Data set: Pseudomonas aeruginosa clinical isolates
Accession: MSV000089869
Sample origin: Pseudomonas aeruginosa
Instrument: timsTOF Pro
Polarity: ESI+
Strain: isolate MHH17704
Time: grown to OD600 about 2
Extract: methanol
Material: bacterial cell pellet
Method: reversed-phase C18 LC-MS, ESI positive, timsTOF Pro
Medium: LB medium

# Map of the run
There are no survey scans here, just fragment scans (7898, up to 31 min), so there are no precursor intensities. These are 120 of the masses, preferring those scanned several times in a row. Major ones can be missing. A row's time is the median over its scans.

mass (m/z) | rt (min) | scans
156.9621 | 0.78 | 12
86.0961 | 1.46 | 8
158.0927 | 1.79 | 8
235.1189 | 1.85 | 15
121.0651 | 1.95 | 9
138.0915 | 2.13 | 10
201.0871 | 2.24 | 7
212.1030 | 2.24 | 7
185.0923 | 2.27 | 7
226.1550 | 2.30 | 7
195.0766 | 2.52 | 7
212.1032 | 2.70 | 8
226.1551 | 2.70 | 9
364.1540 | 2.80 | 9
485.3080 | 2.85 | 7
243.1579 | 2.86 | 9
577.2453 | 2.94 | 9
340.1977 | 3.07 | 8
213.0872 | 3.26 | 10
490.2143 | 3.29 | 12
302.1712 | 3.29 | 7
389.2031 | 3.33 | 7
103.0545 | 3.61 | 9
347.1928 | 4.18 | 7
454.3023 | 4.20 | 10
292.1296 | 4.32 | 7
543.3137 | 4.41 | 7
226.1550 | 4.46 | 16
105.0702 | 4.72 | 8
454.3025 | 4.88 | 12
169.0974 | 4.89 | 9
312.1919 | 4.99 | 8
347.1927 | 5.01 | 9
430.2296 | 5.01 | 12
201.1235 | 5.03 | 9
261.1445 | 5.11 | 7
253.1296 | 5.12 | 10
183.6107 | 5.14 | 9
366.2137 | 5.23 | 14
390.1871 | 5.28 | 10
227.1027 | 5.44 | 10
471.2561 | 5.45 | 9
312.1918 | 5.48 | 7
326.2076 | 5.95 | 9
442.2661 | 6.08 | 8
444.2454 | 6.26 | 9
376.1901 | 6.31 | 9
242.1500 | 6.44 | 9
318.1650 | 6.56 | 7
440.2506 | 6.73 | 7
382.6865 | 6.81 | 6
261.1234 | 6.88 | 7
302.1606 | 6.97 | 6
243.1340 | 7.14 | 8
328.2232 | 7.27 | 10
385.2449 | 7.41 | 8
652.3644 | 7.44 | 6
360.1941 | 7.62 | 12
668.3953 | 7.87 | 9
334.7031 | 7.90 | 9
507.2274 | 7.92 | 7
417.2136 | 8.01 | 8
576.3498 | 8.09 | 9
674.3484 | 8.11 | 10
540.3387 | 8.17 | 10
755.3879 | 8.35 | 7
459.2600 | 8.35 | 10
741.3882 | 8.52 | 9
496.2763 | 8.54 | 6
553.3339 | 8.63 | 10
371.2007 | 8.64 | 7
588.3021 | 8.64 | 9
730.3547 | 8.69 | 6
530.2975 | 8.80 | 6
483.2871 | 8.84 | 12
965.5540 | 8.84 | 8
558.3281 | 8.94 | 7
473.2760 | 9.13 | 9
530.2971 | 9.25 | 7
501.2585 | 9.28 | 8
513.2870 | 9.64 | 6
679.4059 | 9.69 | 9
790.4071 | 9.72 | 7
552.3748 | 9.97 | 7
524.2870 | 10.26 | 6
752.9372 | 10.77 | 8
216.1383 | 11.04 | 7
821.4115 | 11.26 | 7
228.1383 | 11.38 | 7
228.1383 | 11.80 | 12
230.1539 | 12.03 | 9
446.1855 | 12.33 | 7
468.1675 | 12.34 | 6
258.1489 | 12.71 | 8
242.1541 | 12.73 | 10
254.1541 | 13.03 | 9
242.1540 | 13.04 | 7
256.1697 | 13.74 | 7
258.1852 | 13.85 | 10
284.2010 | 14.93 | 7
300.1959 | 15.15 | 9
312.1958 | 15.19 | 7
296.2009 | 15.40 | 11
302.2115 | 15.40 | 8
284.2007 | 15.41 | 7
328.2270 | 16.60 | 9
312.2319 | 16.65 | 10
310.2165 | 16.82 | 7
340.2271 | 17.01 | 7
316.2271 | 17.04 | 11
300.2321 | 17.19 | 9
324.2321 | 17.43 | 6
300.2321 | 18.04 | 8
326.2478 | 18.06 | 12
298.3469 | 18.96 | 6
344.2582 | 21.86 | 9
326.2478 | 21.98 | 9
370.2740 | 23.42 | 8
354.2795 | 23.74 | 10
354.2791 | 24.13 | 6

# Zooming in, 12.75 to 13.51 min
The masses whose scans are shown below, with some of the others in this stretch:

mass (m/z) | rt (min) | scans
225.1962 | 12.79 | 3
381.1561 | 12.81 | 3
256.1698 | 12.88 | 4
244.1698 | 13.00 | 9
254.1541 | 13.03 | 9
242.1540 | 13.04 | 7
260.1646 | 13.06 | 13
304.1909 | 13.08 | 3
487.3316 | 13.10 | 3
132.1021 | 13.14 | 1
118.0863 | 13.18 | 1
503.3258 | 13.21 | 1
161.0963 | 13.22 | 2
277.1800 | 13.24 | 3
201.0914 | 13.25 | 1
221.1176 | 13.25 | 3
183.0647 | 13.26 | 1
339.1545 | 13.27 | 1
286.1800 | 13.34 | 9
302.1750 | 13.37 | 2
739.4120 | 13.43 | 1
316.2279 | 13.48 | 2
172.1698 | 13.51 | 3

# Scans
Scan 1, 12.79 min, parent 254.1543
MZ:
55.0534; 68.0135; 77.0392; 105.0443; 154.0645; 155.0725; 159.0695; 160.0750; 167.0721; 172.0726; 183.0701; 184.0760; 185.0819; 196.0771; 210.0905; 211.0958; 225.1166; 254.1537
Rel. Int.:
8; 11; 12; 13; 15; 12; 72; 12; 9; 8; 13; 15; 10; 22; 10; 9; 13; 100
Best ion formula, uncertain: C17H20NO+.

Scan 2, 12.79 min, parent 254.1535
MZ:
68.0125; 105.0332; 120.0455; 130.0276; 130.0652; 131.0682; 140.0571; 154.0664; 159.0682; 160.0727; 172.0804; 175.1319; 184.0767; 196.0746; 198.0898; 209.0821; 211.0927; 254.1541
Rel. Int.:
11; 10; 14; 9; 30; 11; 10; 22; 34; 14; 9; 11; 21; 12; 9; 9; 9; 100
By mass alone: 130.0652 C9H8N+.

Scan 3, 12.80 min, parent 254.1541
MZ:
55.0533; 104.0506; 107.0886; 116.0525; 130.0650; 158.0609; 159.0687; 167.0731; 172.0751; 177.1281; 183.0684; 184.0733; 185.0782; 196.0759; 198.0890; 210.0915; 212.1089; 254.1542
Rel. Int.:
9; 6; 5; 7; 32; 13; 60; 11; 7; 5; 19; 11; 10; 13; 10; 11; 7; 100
C17H20NO+; most likely C17H19NO as [M+H]+. No structure assigned. (p = 0.90). Likely class: Quinolines and derivatives.
Fragment ions:
- 130.0650: C9H8N+ loss of C8H12O
- 158.0609: C10H8NO+ loss of C7H12
- 159.0687: C10H9NO+•
- 167.0731: C12H9N+•
- 172.0751: C11H10NO+ loss of C6H10
- 177.1281: C12H17O+ loss of C5H3N
- 183.0684: C12H9NO+•
- 196.0759: C13H10NO+ loss of C4H10
- 210.0915: C14H12NO+ loss of C3H8
- 254.1542: C17H20NO+ (precursor)

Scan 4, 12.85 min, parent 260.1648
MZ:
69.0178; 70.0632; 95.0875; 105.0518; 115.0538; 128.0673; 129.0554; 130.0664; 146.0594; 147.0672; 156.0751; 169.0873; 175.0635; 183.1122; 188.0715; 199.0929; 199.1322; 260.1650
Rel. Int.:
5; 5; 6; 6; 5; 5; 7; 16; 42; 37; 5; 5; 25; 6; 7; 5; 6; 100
Tentatively 2-heptyl-3-hydroxy-4(1H)-Quinolone, CCCCCCCc1nc2ccccc2c(O)c1O (C16H21NO2, [M+H]+). This scan alone may not settle the call. (p = 0.53).
Fragment ions:
- 115.0538: C9H7+ loss of C7H15NO2
- 146.0594: C9H8NO+ loss of C7H14O
- 147.0672: C9H9NO+•
- 175.0635: C10H9NO2+•
- 188.0715: C11H10NO2+ loss of C5H12
- 260.1650: C16H22NO2+ (precursor)
Ranked candidates for C16H21NO2 [M+H]+:
- 2-heptyl-3-hydroxy-4(1H)-Quinolone, CCCCCCCc1nc2ccccc2c(O)c1O, p=0.53
- something else, p=0.47

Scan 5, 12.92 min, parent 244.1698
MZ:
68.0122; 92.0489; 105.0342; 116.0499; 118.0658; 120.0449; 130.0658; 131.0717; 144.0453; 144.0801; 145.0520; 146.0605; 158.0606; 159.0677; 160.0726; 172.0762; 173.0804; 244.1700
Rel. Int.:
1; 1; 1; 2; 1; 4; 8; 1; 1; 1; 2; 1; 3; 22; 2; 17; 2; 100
Best structure, with high confidence: HHQ, CCCCCCCc1cc(=O)c2ccccc2[nH]1 (C16H21NO, [M+H]+). (p = 0.95). Likely class: Quinolines and derivatives.
Fragment ions:
- 68.0122: C3H2NO+ loss of C13H20
- 116.0499: C8H6N+ loss of C8H16O
- 120.0449: C7H6NO+ loss of C9H16
- 130.0658: C9H8N+ loss of C7H14O
- 144.0453: C9H6NO+ from *c1cc(=O)c2ccccc2[nH]1
- 144.0801: C10H10N+ loss of C6H12O
- 145.0520: C9H7NO+•
- 146.0605: C9H8NO+ from *c1cc(=O)c2ccccc2[nH]1
- 158.0606: C10H8NO+ from *Cc1cc(=O)c2ccccc2[nH]1
- 159.0677: C10H9NO+•
- 172.0762: C11H10NO+ from *CCc1cc(=O)c2ccccc2[nH]1
- 244.1700: C16H22NO+ (precursor)
Ranked candidates for C16H21NO [M+H]+:
- HHQ, CCCCCCCc1cc(=O)c2ccccc2[nH]1, p=0.95
- something else, p=0.05

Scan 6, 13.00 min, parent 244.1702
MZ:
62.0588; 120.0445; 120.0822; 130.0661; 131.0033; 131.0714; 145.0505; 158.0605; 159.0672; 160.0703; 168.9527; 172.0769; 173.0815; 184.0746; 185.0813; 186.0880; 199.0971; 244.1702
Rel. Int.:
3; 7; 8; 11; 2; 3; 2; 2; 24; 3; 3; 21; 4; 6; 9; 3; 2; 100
Composition C16H22NO+; not identified further. (p = 0.93). Likely class: Quinolines and derivatives.
Fragment ions:
- 120.0445: C7H6NO+ loss of C9H16
- 130.0661: C9H8N+ loss of C7H14O
- 158.0605: C10H8NO+ loss of C6H14
- 159.0672: C10H9NO+•
- 172.0769: C11H10NO+ loss of C5H12
- 244.1702: C16H22NO+ (precursor)

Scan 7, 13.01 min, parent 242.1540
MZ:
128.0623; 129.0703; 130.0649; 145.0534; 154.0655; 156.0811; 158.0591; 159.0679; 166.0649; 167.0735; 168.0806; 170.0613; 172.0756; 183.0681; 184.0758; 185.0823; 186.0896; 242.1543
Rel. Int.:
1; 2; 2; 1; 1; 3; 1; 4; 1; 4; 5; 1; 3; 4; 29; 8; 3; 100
Formula only (level 4): ion C16H20NO+; adduct uncertain.
Fragment ions:
- 129.0703: C10H9+ loss of C6H11NO
- 130.0649: C9H8N+ loss of C7H12O
- 154.0655: C11H8N+ loss of C5H12O
- 156.0811: C11H10N+ loss of C5H10O
- 159.0679: C10H9NO+•
- 167.0735: C12H9N+•
- 168.0806: C12H10N+ loss of C4H10O
- 172.0756: C11H10NO+ loss of C5H10
- 184.0758: C12H10NO+ loss of C4H10
- 242.1543: C16H20NO+ (precursor)

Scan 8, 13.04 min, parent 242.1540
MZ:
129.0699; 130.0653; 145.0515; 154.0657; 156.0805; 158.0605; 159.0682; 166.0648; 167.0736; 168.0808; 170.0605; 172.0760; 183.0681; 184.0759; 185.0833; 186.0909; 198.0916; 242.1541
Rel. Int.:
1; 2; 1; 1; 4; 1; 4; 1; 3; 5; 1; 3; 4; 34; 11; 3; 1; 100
The ion is best explained as C16H20NO+.
Fragment ions:
- 130.0653: C9H8N+ loss of C7H12O
- 156.0805: C11H10N+ loss of C5H10O
- 159.0682: C10H9NO+•
- 168.0808: C12H10N+ loss of C4H10O
- 172.0760: C11H10NO+ loss of C5H10
- 184.0759: C12H10NO+ loss of C4H10
- 185.0833: C12H11NO+•
- 186.0909: C12H12NO+ loss of C4H8
- 242.1541: C16H20NO+ (precursor)

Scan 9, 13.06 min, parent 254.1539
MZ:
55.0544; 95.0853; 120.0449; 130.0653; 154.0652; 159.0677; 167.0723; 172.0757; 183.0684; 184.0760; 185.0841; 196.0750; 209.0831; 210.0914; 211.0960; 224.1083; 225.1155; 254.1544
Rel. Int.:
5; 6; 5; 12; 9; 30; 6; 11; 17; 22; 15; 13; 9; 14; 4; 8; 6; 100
Precursor ion composition C17H20NO+; no structure assigned.
Fragment ions:
- 55.0544: C4H7+ loss of C13H13NO
- 95.0853: C7H11+ loss of C10H9NO
- 120.0449: C7H6NO+ loss of C10H14
- 130.0653: C9H8N+ loss of C8H12O
- 154.0652: C11H8N+ loss of C6H12O
- 159.0677: C10H9NO+•
- 167.0723: C12H9N+•
- 172.0757: C11H10NO+ loss of C6H10
- 183.0684: C12H9NO+•
- 184.0760: C12H10NO+ loss of C5H10
- 185.0841: C12H11NO+•
- 196.0750: C13H10NO+ loss of C4H10
- 210.0914: C14H12NO+ loss of C3H8
- 224.1083: C15H14NO+ loss of C2H6
- 225.1155: C15H15NO+•
- 254.1544: C17H20NO+ (precursor)

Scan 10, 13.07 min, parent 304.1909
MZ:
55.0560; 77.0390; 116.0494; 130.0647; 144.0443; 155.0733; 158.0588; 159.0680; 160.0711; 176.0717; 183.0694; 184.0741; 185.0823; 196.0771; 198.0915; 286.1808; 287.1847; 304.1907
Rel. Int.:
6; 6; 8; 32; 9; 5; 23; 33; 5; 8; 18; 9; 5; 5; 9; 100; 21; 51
Composition C18H26NO3+; not identified further. (p = 1.00). Likely class: Quinolines and derivatives.
Fragment ions:
- 77.0390: C6H5+
- 116.0494: C8H6N+ loss of C10H20O3
- 130.0647: C9H8N+ loss of C9H18O3
- 144.0443: C9H6NO+ loss of C9H20O2
- 159.0680: C10H9NO+•
- 176.0717: C10H10NO2+ loss of C8H16O
- 286.1808: C18H24NO2+ loss of H2O
- 304.1907: C18H26NO3+ (precursor)

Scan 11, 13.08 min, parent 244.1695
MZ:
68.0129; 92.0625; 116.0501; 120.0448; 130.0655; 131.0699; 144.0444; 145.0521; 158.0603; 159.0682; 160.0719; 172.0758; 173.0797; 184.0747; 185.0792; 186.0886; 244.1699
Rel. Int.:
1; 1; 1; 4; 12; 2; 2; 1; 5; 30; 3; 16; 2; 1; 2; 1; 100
Best structure, with high confidence: HHQ, CCCCCCCc1cc(=O)c2ccccc2[nH]1 (C16H21NO, [M+H]+). (p = 0.96). Likely class: Quinolines and derivatives.
Fragment ions:
- 68.0129: C3H2NO+ loss of C13H20
- 120.0448: C7H6NO+ loss of C9H16
- 130.0655: C9H8N+ loss of C7H14O
- 144.0444: C9H6NO+ from *c1cc(=O)c2ccccc2[nH]1
- 158.0603: C10H8NO+ from *Cc1cc(=O)c2ccccc2[nH]1
- 159.0682: C10H9NO+•
- 172.0758: C11H10NO+ from *CCc1cc(=O)c2ccccc2[nH]1
- 244.1699: C16H22NO+ (precursor)
Ranked candidates for C16H21NO [M+H]+:
- HHQ, CCCCCCCc1cc(=O)c2ccccc2[nH]1, p=0.96
- something else, p=0.04

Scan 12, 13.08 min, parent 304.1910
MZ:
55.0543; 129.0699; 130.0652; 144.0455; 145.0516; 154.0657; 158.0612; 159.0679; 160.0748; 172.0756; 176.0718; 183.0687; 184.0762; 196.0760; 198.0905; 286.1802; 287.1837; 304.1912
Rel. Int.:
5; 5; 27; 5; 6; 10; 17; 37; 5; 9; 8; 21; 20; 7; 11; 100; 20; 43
Composition C18H26NO3+; not identified further. (p = 1.00). Likely class: Quinolines and derivatives.
Fragment ions:
- 55.0543: C4H7+
- 129.0699: C10H9+ loss of C8H17NO3
- 130.0652: C9H8N+ loss of C9H18O3
- 144.0455: C9H6NO+ loss of C9H20O2
- 154.0657: C11H8N+
- 158.0612: C10H8NO+ loss of C8H18O2
- 159.0679: C10H9NO+•
- 172.0756: C11H10NO+ loss of C7H16O2
- 176.0718: C10H10NO2+ loss of C8H16O
- 286.1802: C18H24NO2+ loss of H2O
- 304.1912: C18H26NO3+ (precursor)

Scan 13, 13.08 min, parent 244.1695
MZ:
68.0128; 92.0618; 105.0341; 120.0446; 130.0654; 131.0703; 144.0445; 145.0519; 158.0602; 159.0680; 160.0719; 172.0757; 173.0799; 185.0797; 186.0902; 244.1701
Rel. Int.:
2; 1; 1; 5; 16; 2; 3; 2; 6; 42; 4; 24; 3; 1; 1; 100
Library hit: HHQ; C16H21NO; [M+H]+; CCCCCCCc1cc(=O)c2ccccc2[nH]1. (Organoheterocyclic compounds > Quinolines and derivatives).
Fragment ions:
- 68.0128: C3H2NO+ loss of C13H20
- 105.0341: C7H5O+ loss of C9H17N
- 120.0446: C7H6NO+ loss of C9H16
- 130.0654: C9H8N+ loss of C7H14O
- 144.0445: C9H6NO+ from *c1cc(=O)c2ccccc2[nH]1
- 158.0602: C10H8NO+ from *Cc1cc(=O)c2ccccc2[nH]1
- 159.0680: C10H9NO+•
- 172.0757: C11H10NO+ from *CCc1cc(=O)c2ccccc2[nH]1
- 244.1701: C16H22NO+ (precursor)

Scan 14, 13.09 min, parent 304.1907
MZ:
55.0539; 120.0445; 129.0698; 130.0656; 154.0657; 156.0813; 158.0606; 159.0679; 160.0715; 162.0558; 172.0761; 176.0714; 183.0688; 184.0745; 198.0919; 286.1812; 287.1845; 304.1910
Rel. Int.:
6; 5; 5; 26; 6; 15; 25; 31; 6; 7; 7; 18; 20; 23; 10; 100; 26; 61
Composition C18H26NO3+; not identified further. (p = 1.00). Likely class: Quinolines and derivatives.
Fragment ions:
- 55.0539: C4H7+
- 120.0445: C7H6NO+ loss of C11H20O2
- 129.0698: C10H9+ loss of C8H17NO3
- 130.0656: C9H8N+ loss of C9H18O3
- 154.0657: C11H8N+
- 156.0813: C11H10N+ loss of C7H16O3
- 158.0606: C10H8NO+ loss of C8H18O2
- 159.0679: C10H9NO+•
- 162.0558: C9H8NO2+ loss of C9H18O
- 172.0761: C11H10NO+ loss of C7H16O2
- 176.0714: C10H10NO2+ loss of C8H16O
- 286.1812: C18H24NO2+ loss of H2O
- 304.1910: C18H26NO3+ (precursor)

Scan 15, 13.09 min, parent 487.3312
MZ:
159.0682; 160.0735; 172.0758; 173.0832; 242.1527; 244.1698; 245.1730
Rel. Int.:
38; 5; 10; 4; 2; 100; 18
Composition C32H43N2O2+; not identified further. (p = 0.99). Likely class: Quinolines and derivatives.
Fragment ions:
- 159.0682: C10H9NO+•
- 172.0758: C11H10NO+
- 244.1698: C16H22NO+

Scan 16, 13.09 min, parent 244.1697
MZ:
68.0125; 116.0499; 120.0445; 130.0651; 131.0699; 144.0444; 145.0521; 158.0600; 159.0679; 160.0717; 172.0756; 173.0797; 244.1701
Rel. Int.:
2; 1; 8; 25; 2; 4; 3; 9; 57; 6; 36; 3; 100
Composition C16H22NO+; not identified further. (p = 1.00). Likely class: Quinolines and derivatives. Possibly formed in the source.
Fragment ions:
- 120.0445: C7H6NO+ loss of C9H16
- 130.0651: C9H8N+ loss of C7H14O
- 144.0444: C9H6NO+ loss of C7H16
- 158.0600: C10H8NO+ loss of C6H14
- 159.0679: C10H9NO+•
- 172.0756: C11H10NO+ loss of C5H12
- 244.1701: C16H22NO+ (precursor)

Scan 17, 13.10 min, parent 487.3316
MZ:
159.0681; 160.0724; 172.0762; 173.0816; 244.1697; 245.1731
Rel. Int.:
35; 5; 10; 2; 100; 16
Composition C32H43N2O2+; not identified further. (p = 0.99). Likely class: Quinolines and derivatives.
Fragment ions:
- 159.0681: C10H9NO+•
- 172.0762: C11H10NO+
- 244.1697: C16H22NO+

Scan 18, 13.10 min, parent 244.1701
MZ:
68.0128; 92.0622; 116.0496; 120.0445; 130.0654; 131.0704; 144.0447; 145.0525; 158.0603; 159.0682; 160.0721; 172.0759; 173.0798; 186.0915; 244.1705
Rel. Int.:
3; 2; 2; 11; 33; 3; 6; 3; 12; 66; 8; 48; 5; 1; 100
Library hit: HHQ; C16H21NO; [M+H]+; CCCCCCCc1cc(=O)c2ccccc2[nH]1. Class: Organoheterocyclic compounds / Quinolines and derivatives.
Fragment ions:
- 68.0128: C3H2NO+ loss of C13H20
- 116.0496: C8H6N+ loss of C8H16O
- 120.0445: C7H6NO+ loss of C9H16
- 130.0654: C9H8N+ loss of C7H14O
- 144.0447: C9H6NO+ from *c1cc(=O)c2ccccc2[nH]1
- 158.0603: C10H8NO+ from *Cc1cc(=O)c2ccccc2[nH]1
- 159.0682: C10H9NO+•
- 172.0759: C11H10NO+ from *CCc1cc(=O)c2ccccc2[nH]1
- 186.0915: C12H12NO+ from *CCCc1cc(=O)c2ccccc2[nH]1
- 244.1705: C16H22NO+ (precursor)

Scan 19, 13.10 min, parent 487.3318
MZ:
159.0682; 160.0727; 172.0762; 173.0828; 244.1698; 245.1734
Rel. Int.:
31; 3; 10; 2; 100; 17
Composition C32H43N2O2+; not identified further. (p = 0.99). Likely class: Quinolines and derivatives.
Fragment ions:
- 159.0682: C10H9NO+•
- 172.0762: C11H10NO+
- 244.1698: C16H22NO+

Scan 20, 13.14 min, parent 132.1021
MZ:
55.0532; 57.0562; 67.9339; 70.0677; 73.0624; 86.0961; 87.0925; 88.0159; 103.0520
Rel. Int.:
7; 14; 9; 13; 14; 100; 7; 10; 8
C6H14NO2+; most likely C6H13NO2 as [M+H]+. No structure assigned. (p = 0.96). Likely class: Carboxylic acids and derivatives.
Fragment ions:
- 86.0961: C5H12N+ loss of CH2O2
Ranked candidates for C6H13NO2 [M+H]+:
- Leucine, CC(C)CC(N)C(=O)O, p=0.34
- N-Methylvaline, CNC(C(=O)O)C(C)C, p=0.06
- Isoleucine, CCC(C)C(N)C(=O)O, p=0.05
- something else, p=0.55

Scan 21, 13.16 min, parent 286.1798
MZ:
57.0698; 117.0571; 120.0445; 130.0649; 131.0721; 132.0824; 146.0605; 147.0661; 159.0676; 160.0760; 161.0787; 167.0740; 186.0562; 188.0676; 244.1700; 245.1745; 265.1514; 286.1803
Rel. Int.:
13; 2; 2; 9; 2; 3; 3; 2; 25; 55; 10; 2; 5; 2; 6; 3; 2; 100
C18H24NO2+; most likely C18H23NO2 as [M+H]+. No structure assigned. (p = 0.91). Likely class: Quinolines and derivatives.
Fragment ions:
- 57.0698: C4H9+
- 130.0649: C9H8N+ loss of C9H16O2
- 146.0605: C9H8NO+ loss of C9H16O
- 159.0676: C10H9NO+•
- 160.0760: C10H10NO+ loss of C8H14O
- 186.0562: C11H8NO2+ loss of C7H16
- 244.1700: C16H22NO+ loss of C2H2O
- 286.1803: C18H24NO2+ (precursor)
Ranked candidates for C18H23NO2 [M+H]+:
- CCCCCCCC(=O)Cc1cc(=O)c2ccccc2[nH]1 (in silico), p=0.09
- 3-methyl-2-octanoyl-1H-quinolin-4-one, CCCCCCCC(=O)c1[nH]c2ccccc2c(=O)c1C, p=0.04
- something else, p=0.87

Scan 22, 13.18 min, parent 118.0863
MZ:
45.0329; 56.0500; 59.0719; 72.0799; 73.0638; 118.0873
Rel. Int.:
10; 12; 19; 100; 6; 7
Composition C5H12NO2+; not identified further. (p = 1.00). Likely class: Carboxylic acids and derivatives.
Fragment ions:
- 45.0329: C2H5O+ loss of C3H7NO
- 56.0500: C3H6N+ loss of C2H6O2
- 72.0799: C4H10N+ loss of CH2O2
- 118.0873: C5H12NO2+ (precursor)

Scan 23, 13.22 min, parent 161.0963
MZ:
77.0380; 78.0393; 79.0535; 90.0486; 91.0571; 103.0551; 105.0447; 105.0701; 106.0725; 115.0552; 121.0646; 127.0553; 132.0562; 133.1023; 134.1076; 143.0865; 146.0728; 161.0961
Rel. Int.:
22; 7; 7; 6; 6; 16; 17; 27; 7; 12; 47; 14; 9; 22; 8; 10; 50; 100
C11H13O+; most likely C11H12O as [M+H]+. No structure assigned. (p = 0.75).
Fragment ions:
- 77.0380: C6H5+ loss of C5H8O
- 79.0535: C6H7+ loss of C5H6O
- 103.0551: C8H7+ loss of C3H6O
- 105.0701: C8H9+ loss of C3H4O
- 115.0552: C9H7+ loss of C2H6O
- 121.0646: C8H9O+ loss of C3H4
- 127.0553: C10H7+
- 132.0562: C9H8O+•
- 133.1023: C10H13+ loss of CO
- 143.0865: C11H11+ loss of H2O
- 146.0728: C10H10O+•
- 161.0961: C11H13O+ (precursor)
Ranked candidates for C11H12O [M+H]+:
- Retusoquinone, C=C(C)C=C1C=CC(=O)C(C)=C1, p=0.08
- 5,7-dimethyl-6H-cyclohepta[b]furan, CC1=Cc2ccoc2C=C(C)C1, p=0.03
- something else, p=0.89

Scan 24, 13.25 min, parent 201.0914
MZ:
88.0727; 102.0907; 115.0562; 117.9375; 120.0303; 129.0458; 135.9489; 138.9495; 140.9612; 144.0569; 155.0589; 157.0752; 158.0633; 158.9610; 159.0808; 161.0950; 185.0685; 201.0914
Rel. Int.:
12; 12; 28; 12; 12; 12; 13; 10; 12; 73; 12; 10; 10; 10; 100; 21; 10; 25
C13H13O2+; most likely C13H12O2 as [M+H]+. No structure assigned. (p = 0.75). Likely class: Naphthalenes.
Fragment ions:
- 144.0569: C10H8O+•
- 159.0808: C11H11O+ loss of C2H2O
- 201.0914: C13H13O2+ (precursor)

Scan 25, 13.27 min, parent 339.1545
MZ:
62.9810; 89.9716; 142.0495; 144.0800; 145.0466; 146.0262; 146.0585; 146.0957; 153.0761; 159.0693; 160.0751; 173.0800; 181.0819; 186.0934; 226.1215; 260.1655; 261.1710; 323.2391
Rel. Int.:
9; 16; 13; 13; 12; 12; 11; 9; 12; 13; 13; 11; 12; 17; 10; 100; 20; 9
By mass alone: 153.0761 C5H13O5+, 142.0495 C6H8NO3+.

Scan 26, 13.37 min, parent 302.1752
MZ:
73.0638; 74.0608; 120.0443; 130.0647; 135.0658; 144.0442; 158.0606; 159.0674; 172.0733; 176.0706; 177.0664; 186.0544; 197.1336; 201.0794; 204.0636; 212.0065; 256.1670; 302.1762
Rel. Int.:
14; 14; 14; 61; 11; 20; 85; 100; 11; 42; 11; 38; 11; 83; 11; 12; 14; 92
C18H24NO3+; most likely C18H23NO3 as [M+H]+. No structure assigned. (p = 0.77).
Fragment ions:
- 74.0608: C3H8NO+
- 120.0443: C7H6NO+ loss of C11H18O2
- 130.0647: C9H8N+ loss of C9H16O3
- 144.0442: C9H6NO+ loss of C9H18O2
- 158.0606: C10H8NO+ loss of C8H16O2
- 159.0674: C10H9NO+•
- 176.0706: C10H10NO2+ loss of C8H14O
- 186.0544: C11H8NO2+ loss of C7H16O
- 197.1336: C15H17+ loss of C3H7NO3
- 201.0794: C12H11NO2+•
- 302.1762: C18H24NO3+ (precursor)

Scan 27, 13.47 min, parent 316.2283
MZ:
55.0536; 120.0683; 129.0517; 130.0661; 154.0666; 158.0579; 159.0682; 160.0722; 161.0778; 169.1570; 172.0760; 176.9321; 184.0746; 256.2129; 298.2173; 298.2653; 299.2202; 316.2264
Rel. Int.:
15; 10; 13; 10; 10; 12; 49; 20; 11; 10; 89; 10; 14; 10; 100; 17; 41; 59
Composition C20H30NO2+; not identified further. This scan alone may not settle the call. (p = 0.94).
Fragment ions:
- 55.0536: C4H7+
- 130.0661: C9H8N+ loss of C11H22O2
- 159.0682: C10H9NO+•
- 172.0760: C11H10NO+ loss of C9H20O
- 298.2173: C20H28NO+ loss of H2O
- 316.2264: C20H30NO2+ (precursor)

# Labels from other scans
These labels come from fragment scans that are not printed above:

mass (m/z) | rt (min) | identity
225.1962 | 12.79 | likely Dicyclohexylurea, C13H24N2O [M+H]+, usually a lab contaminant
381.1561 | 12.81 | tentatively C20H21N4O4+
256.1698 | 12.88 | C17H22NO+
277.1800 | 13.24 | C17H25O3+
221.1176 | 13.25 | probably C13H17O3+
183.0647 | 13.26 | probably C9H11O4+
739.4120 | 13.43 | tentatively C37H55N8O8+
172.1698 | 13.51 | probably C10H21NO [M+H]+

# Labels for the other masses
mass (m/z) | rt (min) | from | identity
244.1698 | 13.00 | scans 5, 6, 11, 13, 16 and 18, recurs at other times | HHQ, C16H21NO [M+H]+ (perhaps background, or a peak's tail)
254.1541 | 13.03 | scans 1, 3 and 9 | probably C17H19NO [M+H]+
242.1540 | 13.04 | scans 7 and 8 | C16H20NO+
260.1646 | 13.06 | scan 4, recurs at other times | tentatively 2-heptyl-3-hydroxy-4(1H)-Quinolone, C16H21NO2 [M+H]+ (perhaps background, or a peak's tail)
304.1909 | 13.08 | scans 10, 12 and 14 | C18H26NO3+
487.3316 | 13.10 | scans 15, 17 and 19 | C32H43N2O2+
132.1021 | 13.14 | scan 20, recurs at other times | probably C6H13NO2 [M+H]+ (perhaps background, or a peak's tail)
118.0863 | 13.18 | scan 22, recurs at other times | C5H12NO2+ (perhaps background, or a peak's tail)
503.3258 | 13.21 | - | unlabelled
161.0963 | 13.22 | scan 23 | probably C11H12O [M+H]+
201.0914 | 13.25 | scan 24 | probably C13H12O2 [M+H]+
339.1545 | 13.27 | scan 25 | unlabelled
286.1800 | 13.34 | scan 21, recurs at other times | probably C18H23NO2 [M+H]+ (perhaps background, or a peak's tail)
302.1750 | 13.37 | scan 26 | probably C18H23NO3 [M+H]+
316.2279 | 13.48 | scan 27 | probably C20H30NO2+